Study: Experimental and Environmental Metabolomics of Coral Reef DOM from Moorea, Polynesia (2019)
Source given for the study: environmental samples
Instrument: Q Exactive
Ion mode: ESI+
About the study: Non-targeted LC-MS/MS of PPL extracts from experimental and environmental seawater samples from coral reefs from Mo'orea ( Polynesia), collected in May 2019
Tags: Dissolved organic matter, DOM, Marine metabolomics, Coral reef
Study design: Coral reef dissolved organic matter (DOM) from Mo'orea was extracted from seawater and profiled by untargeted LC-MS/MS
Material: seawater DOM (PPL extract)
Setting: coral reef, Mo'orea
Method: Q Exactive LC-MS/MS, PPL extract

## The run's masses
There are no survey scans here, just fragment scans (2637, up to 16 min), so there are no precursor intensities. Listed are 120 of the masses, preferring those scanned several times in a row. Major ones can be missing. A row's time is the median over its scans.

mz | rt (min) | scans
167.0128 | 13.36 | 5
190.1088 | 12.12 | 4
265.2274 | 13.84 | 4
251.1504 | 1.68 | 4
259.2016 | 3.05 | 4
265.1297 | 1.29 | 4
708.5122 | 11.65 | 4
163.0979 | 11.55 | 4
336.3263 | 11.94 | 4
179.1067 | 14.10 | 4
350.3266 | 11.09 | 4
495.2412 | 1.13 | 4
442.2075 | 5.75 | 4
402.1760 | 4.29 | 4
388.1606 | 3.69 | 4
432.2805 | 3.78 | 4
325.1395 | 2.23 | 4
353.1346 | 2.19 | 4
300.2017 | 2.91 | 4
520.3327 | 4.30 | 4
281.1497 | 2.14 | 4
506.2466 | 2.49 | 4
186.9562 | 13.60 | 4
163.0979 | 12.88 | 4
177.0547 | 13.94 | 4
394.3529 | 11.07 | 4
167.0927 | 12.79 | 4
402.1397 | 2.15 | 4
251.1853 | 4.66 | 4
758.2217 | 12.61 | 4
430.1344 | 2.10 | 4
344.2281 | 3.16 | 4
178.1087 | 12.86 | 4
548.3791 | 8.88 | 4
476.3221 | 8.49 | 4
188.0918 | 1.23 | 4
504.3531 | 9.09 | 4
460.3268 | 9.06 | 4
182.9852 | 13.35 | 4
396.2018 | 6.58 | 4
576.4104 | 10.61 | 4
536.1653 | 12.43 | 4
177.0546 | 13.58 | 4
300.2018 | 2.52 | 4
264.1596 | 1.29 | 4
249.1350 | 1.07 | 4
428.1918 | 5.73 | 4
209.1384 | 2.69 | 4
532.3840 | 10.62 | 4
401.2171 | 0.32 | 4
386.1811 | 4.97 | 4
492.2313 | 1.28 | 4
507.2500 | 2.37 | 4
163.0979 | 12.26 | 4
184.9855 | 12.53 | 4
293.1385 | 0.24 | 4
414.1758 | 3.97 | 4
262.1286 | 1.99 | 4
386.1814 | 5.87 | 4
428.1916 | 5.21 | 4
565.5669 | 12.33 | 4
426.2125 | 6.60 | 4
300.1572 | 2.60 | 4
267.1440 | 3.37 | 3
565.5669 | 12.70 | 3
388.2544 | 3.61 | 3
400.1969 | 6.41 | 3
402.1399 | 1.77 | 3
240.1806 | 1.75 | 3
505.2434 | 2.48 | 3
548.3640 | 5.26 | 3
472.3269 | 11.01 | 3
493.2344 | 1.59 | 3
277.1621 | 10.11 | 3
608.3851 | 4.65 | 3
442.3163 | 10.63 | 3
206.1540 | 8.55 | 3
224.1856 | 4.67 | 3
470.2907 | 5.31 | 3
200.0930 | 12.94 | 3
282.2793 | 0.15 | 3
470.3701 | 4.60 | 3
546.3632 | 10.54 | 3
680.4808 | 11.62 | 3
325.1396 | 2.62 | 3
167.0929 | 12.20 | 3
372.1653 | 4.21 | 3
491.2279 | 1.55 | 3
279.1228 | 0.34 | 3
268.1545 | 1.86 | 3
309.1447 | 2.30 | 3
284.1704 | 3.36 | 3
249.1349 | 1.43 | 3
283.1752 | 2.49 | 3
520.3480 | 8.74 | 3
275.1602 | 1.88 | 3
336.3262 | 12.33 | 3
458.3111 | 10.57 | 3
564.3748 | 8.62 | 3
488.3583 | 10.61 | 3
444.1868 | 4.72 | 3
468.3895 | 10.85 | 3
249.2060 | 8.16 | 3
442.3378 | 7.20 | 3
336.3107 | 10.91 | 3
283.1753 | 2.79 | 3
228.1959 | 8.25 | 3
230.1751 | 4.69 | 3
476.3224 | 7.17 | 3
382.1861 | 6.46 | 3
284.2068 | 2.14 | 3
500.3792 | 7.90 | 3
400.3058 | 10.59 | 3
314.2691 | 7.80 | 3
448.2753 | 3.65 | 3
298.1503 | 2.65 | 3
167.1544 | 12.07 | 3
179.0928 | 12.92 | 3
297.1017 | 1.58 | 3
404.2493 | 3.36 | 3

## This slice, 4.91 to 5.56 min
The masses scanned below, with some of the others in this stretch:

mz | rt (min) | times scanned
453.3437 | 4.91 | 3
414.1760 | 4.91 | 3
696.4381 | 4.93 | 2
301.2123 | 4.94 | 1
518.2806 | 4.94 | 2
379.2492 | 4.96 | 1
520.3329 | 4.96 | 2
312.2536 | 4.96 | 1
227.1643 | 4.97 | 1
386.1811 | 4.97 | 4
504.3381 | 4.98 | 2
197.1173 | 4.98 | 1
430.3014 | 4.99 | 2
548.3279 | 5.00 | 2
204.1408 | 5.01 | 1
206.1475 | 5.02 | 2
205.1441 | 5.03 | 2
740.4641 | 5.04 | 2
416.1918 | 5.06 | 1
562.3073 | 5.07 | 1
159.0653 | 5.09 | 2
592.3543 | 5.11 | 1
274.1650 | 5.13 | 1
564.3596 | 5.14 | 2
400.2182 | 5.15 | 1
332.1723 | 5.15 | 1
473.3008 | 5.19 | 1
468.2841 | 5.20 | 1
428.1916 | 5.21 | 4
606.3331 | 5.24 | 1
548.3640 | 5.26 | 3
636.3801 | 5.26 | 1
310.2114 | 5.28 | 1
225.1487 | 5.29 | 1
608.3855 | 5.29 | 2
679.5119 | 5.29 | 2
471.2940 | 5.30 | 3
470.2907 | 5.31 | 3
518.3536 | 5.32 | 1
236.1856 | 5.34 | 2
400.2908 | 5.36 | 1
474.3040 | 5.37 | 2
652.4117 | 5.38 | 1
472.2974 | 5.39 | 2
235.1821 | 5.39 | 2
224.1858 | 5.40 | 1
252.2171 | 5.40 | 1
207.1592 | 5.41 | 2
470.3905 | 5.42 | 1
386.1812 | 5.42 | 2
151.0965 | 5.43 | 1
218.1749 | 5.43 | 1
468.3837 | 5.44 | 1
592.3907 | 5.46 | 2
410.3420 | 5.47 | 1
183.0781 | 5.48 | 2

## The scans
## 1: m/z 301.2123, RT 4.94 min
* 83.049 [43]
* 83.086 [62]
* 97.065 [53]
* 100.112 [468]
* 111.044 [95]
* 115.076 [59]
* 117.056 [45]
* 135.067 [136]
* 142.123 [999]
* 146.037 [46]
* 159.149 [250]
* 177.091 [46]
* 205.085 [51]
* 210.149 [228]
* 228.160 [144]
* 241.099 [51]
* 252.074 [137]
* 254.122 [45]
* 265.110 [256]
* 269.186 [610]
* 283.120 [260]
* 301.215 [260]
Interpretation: C15H29N2O4+; most likely C15H28N2O4 as [M+H]+. No structure assigned.
Fragment ions: m/z 301.215 C15H29N2O4+ (precursor); m/z 269.186 C14H25N2O3+ (loss of CH4O); m/z 228.160 C12H22NO3+ (loss of C3H7NO); m/z 210.149 C12H20NO2+ (loss of C3H9NO2); m/z 159.149 C8H19N2O+ (loss of C7H10O3); m/z 142.123 C8H16NO+ (loss of C7H13NO3); m/z 115.076 C6H11O2+ (loss of C9H18N2O2); m/z 111.044 C6H7O2+ (loss of C9H22N2O2); m/z 100.112 C6H14N+; m/z 97.065 C6H9O+; m/z 83.086 C6H11+; m/z 83.049 C5H7O+
Candidates for C15H28N2O4 [M+H]+, with the chance of each: CC(=O)NCCCCCCNC(=O)CCCCCC(=O)O (in silico): 0.06; COC(=O)CCCCC(=O)NCCCCCCNC(C)=O (in silico): 0.06; something else: 0.88

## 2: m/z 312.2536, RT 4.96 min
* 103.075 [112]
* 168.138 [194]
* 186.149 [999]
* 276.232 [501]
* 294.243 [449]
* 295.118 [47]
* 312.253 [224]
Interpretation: C18H34NO3+; most likely C18H33NO3 as [M+H]+. No structure assigned.
Fragment ions: m/z 312.253 C18H34NO3+ (precursor); m/z 294.243 C18H32NO2+ (loss of H2O); m/z 276.232 C18H30NO+ (loss of 2 H2O); m/z 186.149 C10H20NO2+ (loss of C8H14O); m/z 168.138 C10H18NO+ (loss of C8H16O2); m/z 103.075 C5H11O2+

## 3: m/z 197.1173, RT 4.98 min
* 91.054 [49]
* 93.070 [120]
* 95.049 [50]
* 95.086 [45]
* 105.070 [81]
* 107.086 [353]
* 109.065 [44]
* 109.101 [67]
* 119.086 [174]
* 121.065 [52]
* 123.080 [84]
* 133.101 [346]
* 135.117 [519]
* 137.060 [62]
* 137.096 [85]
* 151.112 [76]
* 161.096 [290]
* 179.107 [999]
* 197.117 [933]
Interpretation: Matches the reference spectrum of Loliolide. Formula C11H16O3, ion [M+H]+, structure CC1(C)CC(O)CC2(C)OC(=O)C=C12.
Fragment ions: m/z 197.117 C11H17O3+ (precursor); m/z 179.107 C11H15O2+ (loss of H2O); m/z 161.096 C11H13O+ (loss of 2 H2O); m/z 151.112 C10H15O+ (loss of CH2O2); m/z 137.096 C9H13O+ (loss of C2H4O2); m/z 137.060 C8H9O2+ (loss of C3H8O); m/z 135.117 C10H15+ (loss of CH2O3); m/z 133.101 C10H13+ (loss of CH2O2 + H2O); m/z 123.080 C8H11O+ (loss of C3H6O2); m/z 121.065 C8H9O+ (loss of C3H8O2); m/z 119.086 C9H11+ (loss of C2H6O3); m/z 109.101 C8H13+ (loss of C3H4O3); m/z 109.065 C7H9O+ (loss of C4H8O2); m/z 107.086 C8H11+ (loss of C3H6O3); m/z 105.070 C8H9+ (loss of C3H8O3); m/z 95.086 C7H11+ (loss of C4H6O3); m/z 95.049 C6H7O+ (loss of C5H10O2); m/z 93.070 C7H9+ (loss of C4H8O3); m/z 91.054 C7H7+ (loss of C4H10O3)

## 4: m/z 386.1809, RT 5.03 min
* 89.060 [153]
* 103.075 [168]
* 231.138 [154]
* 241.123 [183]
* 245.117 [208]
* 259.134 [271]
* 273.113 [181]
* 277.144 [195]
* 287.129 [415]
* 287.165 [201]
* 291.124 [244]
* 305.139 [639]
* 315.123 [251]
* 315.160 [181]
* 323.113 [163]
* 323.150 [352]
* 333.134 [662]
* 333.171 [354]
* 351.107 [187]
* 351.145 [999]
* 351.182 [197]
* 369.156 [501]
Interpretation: C18H28NO8+; most likely C18H24O8 as [M+NH4]+. No structure assigned.
Fragment ions: m/z 369.156 C18H25O8+ (loss of NH3); m/z 351.145 C18H23O7+ (loss of H2O + NH3); m/z 333.134 C18H21O6+ (loss of 2 H2O + NH3); m/z 323.150 C17H23O6+ (loss of CH5NO2); m/z 323.113 C16H19O7+; m/z 315.123 C18H19O5+; m/z 305.139 C17H21O5+; m/z 291.124 C16H19O5+; m/z 287.129 C17H19O4+; m/z 277.144 C16H21O4+ (loss of C2H7NO4); m/z 273.113 C16H17O4+; m/z 259.134 C16H19O3+; m/z 245.117 C15H17O3+; m/z 241.123 C16H17O2+; m/z 231.138 C15H19O2+ (loss of C3H9NO6); m/z 103.075 C5H11O2+; m/z 89.060 C4H9O2+

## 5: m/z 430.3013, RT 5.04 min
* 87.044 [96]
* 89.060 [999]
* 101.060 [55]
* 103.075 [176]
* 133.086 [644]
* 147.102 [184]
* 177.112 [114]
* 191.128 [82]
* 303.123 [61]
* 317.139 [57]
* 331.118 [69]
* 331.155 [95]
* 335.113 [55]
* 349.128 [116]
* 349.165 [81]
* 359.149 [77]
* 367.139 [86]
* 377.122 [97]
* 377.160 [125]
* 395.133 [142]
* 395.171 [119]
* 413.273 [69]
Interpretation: C19H44NO9+; most likely C19H40O9 as [M+NH4]+. No structure assigned. Likely class: Organooxygen compounds.
Fragment ions: m/z 191.128 C9H19O4+; m/z 177.112 C8H17O4+; m/z 147.102 C7H15O3+; m/z 133.086 C6H13O3+; m/z 103.075 C5H11O2+; m/z 101.060 C5H9O2+; m/z 89.060 C4H9O2+; m/z 87.044 C4H7O2+

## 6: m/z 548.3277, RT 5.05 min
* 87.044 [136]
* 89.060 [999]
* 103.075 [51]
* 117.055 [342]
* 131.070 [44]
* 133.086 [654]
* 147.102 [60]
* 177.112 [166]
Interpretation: C23H50NO13+; most likely C23H46O13 as [M+NH4]+. No structure assigned. Likely class: Carboxylic acids and derivatives.
Fragment ions: m/z 177.112 C8H17O4+; m/z 147.102 C7H15O3+; m/z 133.086 C6H13O3+; m/z 131.070 C6H11O3+; m/z 117.055 C5H9O3+; m/z 103.075 C5H11O2+; m/z 89.060 C4H9O2+; m/z 87.044 C4H7O2+
Candidates for C23H46O13 [M+NH4]+, with the chance of each: O=C(O)CCOCCOCCOCCOCCOCCOCCOCCOCCOCCOCCO: 0.20; COC(=O)COCCOCCOCCOCCOCCOCCOCCOCCOCCOCCO: 0.12; O=COCCOCCOCCOCCOCCOCCOCCOCCOCCOCCOCCO (in silico): 0.11; something else: 0.57

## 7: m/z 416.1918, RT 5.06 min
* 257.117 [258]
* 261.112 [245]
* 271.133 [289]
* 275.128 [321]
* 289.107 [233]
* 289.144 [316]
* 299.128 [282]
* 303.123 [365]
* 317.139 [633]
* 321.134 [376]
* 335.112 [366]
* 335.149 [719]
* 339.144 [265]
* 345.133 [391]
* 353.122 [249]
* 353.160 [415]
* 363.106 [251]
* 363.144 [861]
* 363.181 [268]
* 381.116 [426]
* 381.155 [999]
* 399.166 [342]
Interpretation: C19H30NO9+; most likely C19H26O9 as [M+NH4]+. No structure assigned.
Fragment ions: m/z 399.166 C19H27O9+ (loss of NH3); m/z 381.155 C19H25O8+ (loss of H2O + NH3); m/z 363.144 C19H23O7+ (loss of 2 H2O + NH3); m/z 353.160 C18H25O7+ (loss of CH5NO2); m/z 353.122 C17H21O8+; m/z 345.133 C19H21O6+; m/z 339.144 C17H23O7+ (loss of C2H7NO2); m/z 335.149 C18H23O6+; m/z 335.112 C17H19O7+; m/z 321.134 C17H21O6+; m/z 317.139 C18H21O5+; m/z 303.123 C17H19O5+; m/z 299.128 C18H19O4+; m/z 289.144 C17H21O4+; m/z 289.107 C16H17O5+; m/z 275.128 C16H19O4+; m/z 271.133 C17H19O3+; m/z 257.117 C16H17O3+

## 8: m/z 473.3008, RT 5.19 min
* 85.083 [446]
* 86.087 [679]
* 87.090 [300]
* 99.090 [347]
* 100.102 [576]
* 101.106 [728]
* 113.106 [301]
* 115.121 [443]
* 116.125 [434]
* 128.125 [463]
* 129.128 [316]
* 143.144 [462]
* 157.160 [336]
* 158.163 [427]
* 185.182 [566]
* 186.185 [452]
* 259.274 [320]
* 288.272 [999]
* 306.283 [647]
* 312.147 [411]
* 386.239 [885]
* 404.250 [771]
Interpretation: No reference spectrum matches. No formula scored well. By mass alone: 129.128 C8H17O+.

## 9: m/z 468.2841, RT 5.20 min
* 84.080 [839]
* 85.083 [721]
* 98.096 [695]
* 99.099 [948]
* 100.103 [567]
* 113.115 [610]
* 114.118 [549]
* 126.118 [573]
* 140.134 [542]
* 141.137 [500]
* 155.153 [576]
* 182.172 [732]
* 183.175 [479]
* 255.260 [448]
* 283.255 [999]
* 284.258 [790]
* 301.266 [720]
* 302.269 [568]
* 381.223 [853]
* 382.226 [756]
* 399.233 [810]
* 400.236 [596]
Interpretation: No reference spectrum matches. No formula scored well. By mass alone: 98.096 C6H12N+.

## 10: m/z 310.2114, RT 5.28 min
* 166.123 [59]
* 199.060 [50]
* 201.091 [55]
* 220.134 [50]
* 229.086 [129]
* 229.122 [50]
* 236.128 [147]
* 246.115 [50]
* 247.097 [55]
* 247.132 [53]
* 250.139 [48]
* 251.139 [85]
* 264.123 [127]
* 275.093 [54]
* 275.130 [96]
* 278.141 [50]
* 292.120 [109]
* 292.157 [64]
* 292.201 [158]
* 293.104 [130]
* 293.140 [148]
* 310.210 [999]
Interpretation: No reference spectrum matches. No formula scored well. Precursor loses H2O to 292.201. By mass alone: 166.123 C10H16NO+.

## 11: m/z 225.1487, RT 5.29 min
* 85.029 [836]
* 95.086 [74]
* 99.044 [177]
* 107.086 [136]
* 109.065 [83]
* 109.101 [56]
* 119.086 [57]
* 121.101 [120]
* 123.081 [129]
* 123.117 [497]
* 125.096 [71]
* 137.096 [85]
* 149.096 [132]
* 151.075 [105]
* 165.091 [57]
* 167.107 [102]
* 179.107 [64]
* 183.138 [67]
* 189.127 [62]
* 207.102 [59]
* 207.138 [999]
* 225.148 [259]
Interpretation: C13H21O3+; most likely C13H20O3 as [M+H]+. No structure assigned.
Fragment ions: m/z 225.148 C13H21O3+ (precursor); m/z 207.138 C13H19O2+ (loss of H2O); m/z 189.127 C13H17O+ (loss of 2 H2O); m/z 183.138 C11H19O2+ (loss of C2H2O); m/z 179.107 C11H15O2+ (loss of C2H6O); m/z 167.107 C10H15O2+ (loss of C3H6O); m/z 165.091 C10H13O2+ (loss of C3H8O); m/z 151.075 C9H11O2+ (loss of C4H10O); m/z 149.096 C10H13O+ (loss of C3H8O2); m/z 137.096 C9H13O+ (loss of C4H8O2); m/z 125.096 C8H13O+ (loss of C5H8O2); m/z 123.117 C9H15+ (loss of C4H6O3); m/z 123.081 C8H11O+ (loss of C5H10O2); m/z 121.101 C9H13+ (loss of C4H8O3); m/z 119.086 C9H11+ (loss of C4H10O3); m/z 109.101 C8H13+ (loss of C5H8O3); m/z 109.065 C7H9O+ (loss of C6H12O2); m/z 107.086 C8H11+ (loss of C5H10O3); m/z 99.044 C5H7O2+ (loss of C8H14O); m/z 95.086 C7H11+ (loss of C6H10O3); m/z 85.029 C4H5O2+ (loss of C9H16O)

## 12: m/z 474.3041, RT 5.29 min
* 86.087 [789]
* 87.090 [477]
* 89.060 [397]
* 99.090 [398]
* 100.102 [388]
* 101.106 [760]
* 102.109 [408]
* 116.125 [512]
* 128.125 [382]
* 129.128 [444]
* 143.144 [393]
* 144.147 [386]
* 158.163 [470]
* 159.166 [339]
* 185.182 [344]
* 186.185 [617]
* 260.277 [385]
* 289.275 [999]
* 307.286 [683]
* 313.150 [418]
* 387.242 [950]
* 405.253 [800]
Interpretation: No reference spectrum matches. No formula scored well. By mass alone: 129.128 C8H17O+, 89.060 C4H9O2+.

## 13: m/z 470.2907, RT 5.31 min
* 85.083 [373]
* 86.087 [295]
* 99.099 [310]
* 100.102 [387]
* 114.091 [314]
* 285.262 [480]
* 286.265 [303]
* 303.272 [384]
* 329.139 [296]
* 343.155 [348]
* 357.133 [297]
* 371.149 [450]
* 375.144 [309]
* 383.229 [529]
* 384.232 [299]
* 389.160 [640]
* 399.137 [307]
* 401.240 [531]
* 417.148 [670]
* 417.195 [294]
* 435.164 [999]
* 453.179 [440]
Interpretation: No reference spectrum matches. No formula scored well. By mass alone: 114.091 C6H12NO+.

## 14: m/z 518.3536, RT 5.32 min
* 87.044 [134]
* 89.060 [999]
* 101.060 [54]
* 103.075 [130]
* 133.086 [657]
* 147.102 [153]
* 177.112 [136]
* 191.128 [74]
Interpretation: C23H52NO11+; most likely C23H48O11 as [M+NH4]+. No structure assigned. Likely class: Organooxygen compounds.
Fragment ions: m/z 191.128 C9H19O4+; m/z 177.112 C8H17O4+; m/z 147.102 C7H15O3+; m/z 133.086 C6H13O3+; m/z 103.075 C5H11O2+; m/z 101.060 C5H9O2+; m/z 89.060 C4H9O2+; m/z 87.044 C4H7O2+

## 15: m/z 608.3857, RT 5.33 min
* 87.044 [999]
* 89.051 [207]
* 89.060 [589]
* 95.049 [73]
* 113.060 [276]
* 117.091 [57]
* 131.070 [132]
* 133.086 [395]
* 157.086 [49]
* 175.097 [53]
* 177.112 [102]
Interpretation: [M+NH4]+ of C26H54O14, probably HO-PEG13-OH, OCCOCCOCCOCCOCCOCCOCCOCCOCCOCCOCCOCCOCCO.
Fragment ions: m/z 177.112 C8H17O4+ (piece *CCOCCOCCOCCO); m/z 175.097 C8H15O4+; m/z 157.086 C8H13O3+; m/z 133.086 C6H13O3+ (piece *CCOCCOCCO); m/z 131.070 C6H11O3+; m/z 117.091 C6H13O2+; m/z 113.060 C6H9O2+; m/z 95.049 C6H7O+; m/z 89.060 C4H9O2+ (piece *CCOCCO); m/z 87.044 C4H7O2+
Candidates for C26H54O14 [M+NH4]+, with the chance of each: HO-PEG13-OH, OCCOCCOCCOCCOCCOCCOCCOCCOCCOCCOCCOCCOCCO: 0.78; something else: 0.22

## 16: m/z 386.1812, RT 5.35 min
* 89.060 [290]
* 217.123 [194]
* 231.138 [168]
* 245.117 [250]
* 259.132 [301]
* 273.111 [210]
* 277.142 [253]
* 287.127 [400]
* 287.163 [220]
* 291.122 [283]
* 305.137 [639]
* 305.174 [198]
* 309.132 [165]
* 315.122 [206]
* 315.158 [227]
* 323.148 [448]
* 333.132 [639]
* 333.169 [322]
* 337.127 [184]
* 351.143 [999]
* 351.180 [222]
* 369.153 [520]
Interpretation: C18H28NO8+; most likely C18H24O8 as [M+NH4]+. No structure assigned.

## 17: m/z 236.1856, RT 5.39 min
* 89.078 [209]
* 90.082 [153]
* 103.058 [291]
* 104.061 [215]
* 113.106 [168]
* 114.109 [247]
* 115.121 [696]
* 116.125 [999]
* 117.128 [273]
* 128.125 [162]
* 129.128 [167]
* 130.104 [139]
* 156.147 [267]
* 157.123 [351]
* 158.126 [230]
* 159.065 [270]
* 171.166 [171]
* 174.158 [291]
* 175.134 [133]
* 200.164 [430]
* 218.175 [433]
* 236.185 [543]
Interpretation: Tentative composition C11H26NO4+. Another ion of the same compound would help confirm this. Much of the strong signal is not assigned to this ion.

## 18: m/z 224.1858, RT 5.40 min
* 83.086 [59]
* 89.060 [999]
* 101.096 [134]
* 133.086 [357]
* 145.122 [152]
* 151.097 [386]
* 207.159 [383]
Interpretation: [M+NH4]+ of C10H22O4: Triethylene glycol monobutyl ether, CCCCOCCOCCOCCO. Likely class: Organooxygen compounds.
Fragment ions: m/z 207.159 C10H23O4+ (loss of NH3); m/z 151.097 C6H15O4+ (piece *OCCOCCOCCO); m/z 145.122 C8H17O2+ (piece *CCOCCOCCCC); m/z 101.096 C6H13O+ (piece *CCOCCCC); m/z 89.060 C4H9O2+ (piece *CCOCCO); m/z 83.086 C6H11+
Candidates for C10H22O4 [M+NH4]+, with the chance of each: Triethylene glycol monobutyl ether, CCCCOCCOCCOCCO: 0.96; something else: 0.04

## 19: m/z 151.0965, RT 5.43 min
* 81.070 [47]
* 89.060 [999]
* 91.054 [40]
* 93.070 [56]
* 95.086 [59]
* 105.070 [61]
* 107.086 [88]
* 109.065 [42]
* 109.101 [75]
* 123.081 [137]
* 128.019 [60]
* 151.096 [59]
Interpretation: The ion is C6H15O4+. Likely class: Organooxygen compounds. May be an in-source fragment.
Fragment ions: m/z 151.096 C6H15O4+ (precursor); m/z 89.060 C4H9O2+ (loss of C2H6O2)

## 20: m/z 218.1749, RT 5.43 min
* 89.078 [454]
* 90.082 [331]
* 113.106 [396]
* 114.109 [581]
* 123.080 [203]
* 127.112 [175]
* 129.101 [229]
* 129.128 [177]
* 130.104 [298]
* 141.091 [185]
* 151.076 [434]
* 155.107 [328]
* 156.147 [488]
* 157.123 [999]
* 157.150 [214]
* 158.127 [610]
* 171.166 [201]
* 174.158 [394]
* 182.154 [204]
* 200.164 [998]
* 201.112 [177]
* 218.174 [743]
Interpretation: Tentative composition C11H24NO3+.

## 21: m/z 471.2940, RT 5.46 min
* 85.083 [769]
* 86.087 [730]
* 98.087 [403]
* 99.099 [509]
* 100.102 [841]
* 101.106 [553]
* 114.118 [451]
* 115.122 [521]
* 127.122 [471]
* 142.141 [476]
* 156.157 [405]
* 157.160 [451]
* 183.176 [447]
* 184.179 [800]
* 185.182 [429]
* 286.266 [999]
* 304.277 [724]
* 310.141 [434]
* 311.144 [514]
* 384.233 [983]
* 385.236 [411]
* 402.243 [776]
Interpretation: The ion is C24H40N4NaO4+. Another ion of the same compound would help confirm this. Much of the strong signal is not assigned to this ion.

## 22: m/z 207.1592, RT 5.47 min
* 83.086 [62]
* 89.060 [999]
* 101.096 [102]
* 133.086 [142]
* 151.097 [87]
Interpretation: The ion is C10H23O4+. Likely class: Organooxygen compounds.
Fragment ions: m/z 151.097 C6H15O4+ (loss of C4H8); m/z 133.086 C6H13O3+ (loss of C4H10O); m/z 101.096 C6H13O+ (loss of C4H10O3); m/z 89.060 C4H9O2+ (loss of C6H14O2); m/z 83.086 C6H11+

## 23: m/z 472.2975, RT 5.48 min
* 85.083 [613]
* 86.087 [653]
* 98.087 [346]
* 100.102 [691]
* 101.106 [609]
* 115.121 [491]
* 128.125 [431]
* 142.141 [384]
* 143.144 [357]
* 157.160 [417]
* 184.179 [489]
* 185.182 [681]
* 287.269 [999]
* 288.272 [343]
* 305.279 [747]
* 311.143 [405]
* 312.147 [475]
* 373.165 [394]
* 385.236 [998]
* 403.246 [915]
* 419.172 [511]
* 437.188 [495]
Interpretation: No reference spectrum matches. No formula scored well.

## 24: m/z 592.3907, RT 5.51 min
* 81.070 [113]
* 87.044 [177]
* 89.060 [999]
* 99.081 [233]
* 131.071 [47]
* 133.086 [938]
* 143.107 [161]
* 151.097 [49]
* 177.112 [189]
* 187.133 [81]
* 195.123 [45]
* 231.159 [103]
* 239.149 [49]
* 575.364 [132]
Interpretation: C26H58NO13+; most likely C26H54O13 as [M+NH4]+. No structure assigned. Likely class: Organooxygen compounds.
Fragment ions: m/z 575.364 C26H55O13+ (loss of NH3); m/z 239.149 C10H23O6+; m/z 231.159 C12H23O4+; m/z 195.123 C8H19O5+; m/z 187.133 C10H19O3+; m/z 177.112 C8H17O4+; m/z 151.097 C6H15O4+; m/z 143.107 C8H15O2+; m/z 133.086 C6H13O3+; m/z 131.071 C6H11O3+; m/z 99.081 C6H11O+; m/z 89.060 C4H9O2+; m/z 87.044 C4H7O2+; m/z 81.070 C6H9+

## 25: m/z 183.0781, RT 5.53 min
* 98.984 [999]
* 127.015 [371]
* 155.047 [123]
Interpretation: [M+H]+ of C6H15O4P: Triethyl phosphate, CCOP(=O)(OCC)OCC. Likely class: Organic phosphoric acids and derivatives.
Fragment ions: m/z 155.047 C4H12O4P+ (loss of C2H4); m/z 127.015 C2H8O4P+ (loss of C4H8); m/z 98.984 H4O4P+ (loss of C6H12)
Candidates for C6H15O4P [M+H]+, with the chance of each: Triethyl phosphate, CCOP(=O)(OCC)OCC: 0.98; something else: 0.02

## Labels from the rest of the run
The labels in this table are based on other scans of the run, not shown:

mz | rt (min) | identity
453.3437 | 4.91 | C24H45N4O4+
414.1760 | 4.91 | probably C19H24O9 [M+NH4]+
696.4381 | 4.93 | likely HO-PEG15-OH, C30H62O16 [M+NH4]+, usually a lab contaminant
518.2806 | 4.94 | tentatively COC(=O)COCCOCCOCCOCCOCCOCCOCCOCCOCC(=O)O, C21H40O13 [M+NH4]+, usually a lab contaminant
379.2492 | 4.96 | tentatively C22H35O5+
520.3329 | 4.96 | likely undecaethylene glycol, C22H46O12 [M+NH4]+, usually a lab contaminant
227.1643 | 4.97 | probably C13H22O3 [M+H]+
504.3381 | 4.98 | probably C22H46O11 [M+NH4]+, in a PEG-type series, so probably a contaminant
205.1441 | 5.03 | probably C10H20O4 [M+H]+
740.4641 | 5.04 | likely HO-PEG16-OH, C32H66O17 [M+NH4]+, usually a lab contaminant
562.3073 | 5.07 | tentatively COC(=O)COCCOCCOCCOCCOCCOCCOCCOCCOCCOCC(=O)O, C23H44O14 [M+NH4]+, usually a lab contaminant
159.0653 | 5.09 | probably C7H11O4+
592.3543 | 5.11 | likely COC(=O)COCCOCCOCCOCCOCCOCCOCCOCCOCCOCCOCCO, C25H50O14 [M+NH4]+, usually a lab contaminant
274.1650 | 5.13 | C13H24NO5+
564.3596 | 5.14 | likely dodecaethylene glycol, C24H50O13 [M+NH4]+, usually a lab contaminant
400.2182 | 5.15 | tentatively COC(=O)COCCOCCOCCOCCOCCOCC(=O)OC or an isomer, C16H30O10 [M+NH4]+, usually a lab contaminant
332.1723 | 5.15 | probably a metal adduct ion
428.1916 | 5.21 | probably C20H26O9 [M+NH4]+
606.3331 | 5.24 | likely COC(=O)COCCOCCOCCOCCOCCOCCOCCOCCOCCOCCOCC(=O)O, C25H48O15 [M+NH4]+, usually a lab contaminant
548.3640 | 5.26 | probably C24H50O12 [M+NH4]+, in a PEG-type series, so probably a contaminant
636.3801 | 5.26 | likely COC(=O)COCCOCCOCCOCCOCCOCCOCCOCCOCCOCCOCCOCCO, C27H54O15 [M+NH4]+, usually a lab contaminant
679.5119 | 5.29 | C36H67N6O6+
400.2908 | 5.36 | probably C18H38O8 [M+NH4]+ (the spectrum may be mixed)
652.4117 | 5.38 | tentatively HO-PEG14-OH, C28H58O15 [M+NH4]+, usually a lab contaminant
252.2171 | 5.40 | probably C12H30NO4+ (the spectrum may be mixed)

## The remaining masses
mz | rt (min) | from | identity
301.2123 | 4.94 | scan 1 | probably C15H28N2O4 [M+H]+
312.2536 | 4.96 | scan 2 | probably C18H33NO3 [M+H]+
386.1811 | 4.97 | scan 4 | probably C18H24O8 [M+NH4]+
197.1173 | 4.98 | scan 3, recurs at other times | putatively Loliolide, C11H16O3 [M+H]+ (perhaps background, or a peak's tail)
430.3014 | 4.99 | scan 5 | probably C19H40O9 [M+NH4]+, in a PEG-type series, so probably a contaminant
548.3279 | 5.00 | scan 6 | probably C23H46O13 [M+NH4]+, in a PEG-type series, so probably a contaminant
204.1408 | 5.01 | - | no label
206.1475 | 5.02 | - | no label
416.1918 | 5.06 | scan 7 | probably C19H26O9 [M+NH4]+
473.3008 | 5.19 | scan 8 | no label
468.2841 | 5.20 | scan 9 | no label
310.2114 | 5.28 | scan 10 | no label
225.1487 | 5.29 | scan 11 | probably C13H20O3 [M+H]+
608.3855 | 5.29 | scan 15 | likely HO-PEG13-OH, C26H54O14 [M+NH4]+, usually a lab contaminant
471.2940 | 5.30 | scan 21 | probably C24H40N4NaO4+ (the spectrum may be mixed)
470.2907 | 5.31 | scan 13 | no label
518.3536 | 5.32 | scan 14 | probably C23H48O11 [M+NH4]+, in a PEG-type series, so probably a contaminant
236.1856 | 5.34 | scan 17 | tentatively C11H26NO4+ (the spectrum may be mixed)
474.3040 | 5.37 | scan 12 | no label
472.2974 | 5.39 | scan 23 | no label
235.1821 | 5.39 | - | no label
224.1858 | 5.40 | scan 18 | Triethylene glycol monobutyl ether, C10H22O4 [M+NH4]+, usually a lab contaminant
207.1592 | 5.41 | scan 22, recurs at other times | C10H23O4+ (perhaps background, or a peak's tail)
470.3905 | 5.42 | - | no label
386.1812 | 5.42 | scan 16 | probably C18H24O8 [M+NH4]+
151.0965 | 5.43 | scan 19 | C6H15O4+
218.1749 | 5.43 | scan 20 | tentatively C11H24NO3+
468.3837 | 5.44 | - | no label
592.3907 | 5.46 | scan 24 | probably C26H54O13 [M+NH4]+, in a PEG-type series, so probably a contaminant
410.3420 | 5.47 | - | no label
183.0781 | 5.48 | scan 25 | Triethyl phosphate, C6H15O4P [M+H]+, usually a lab contaminant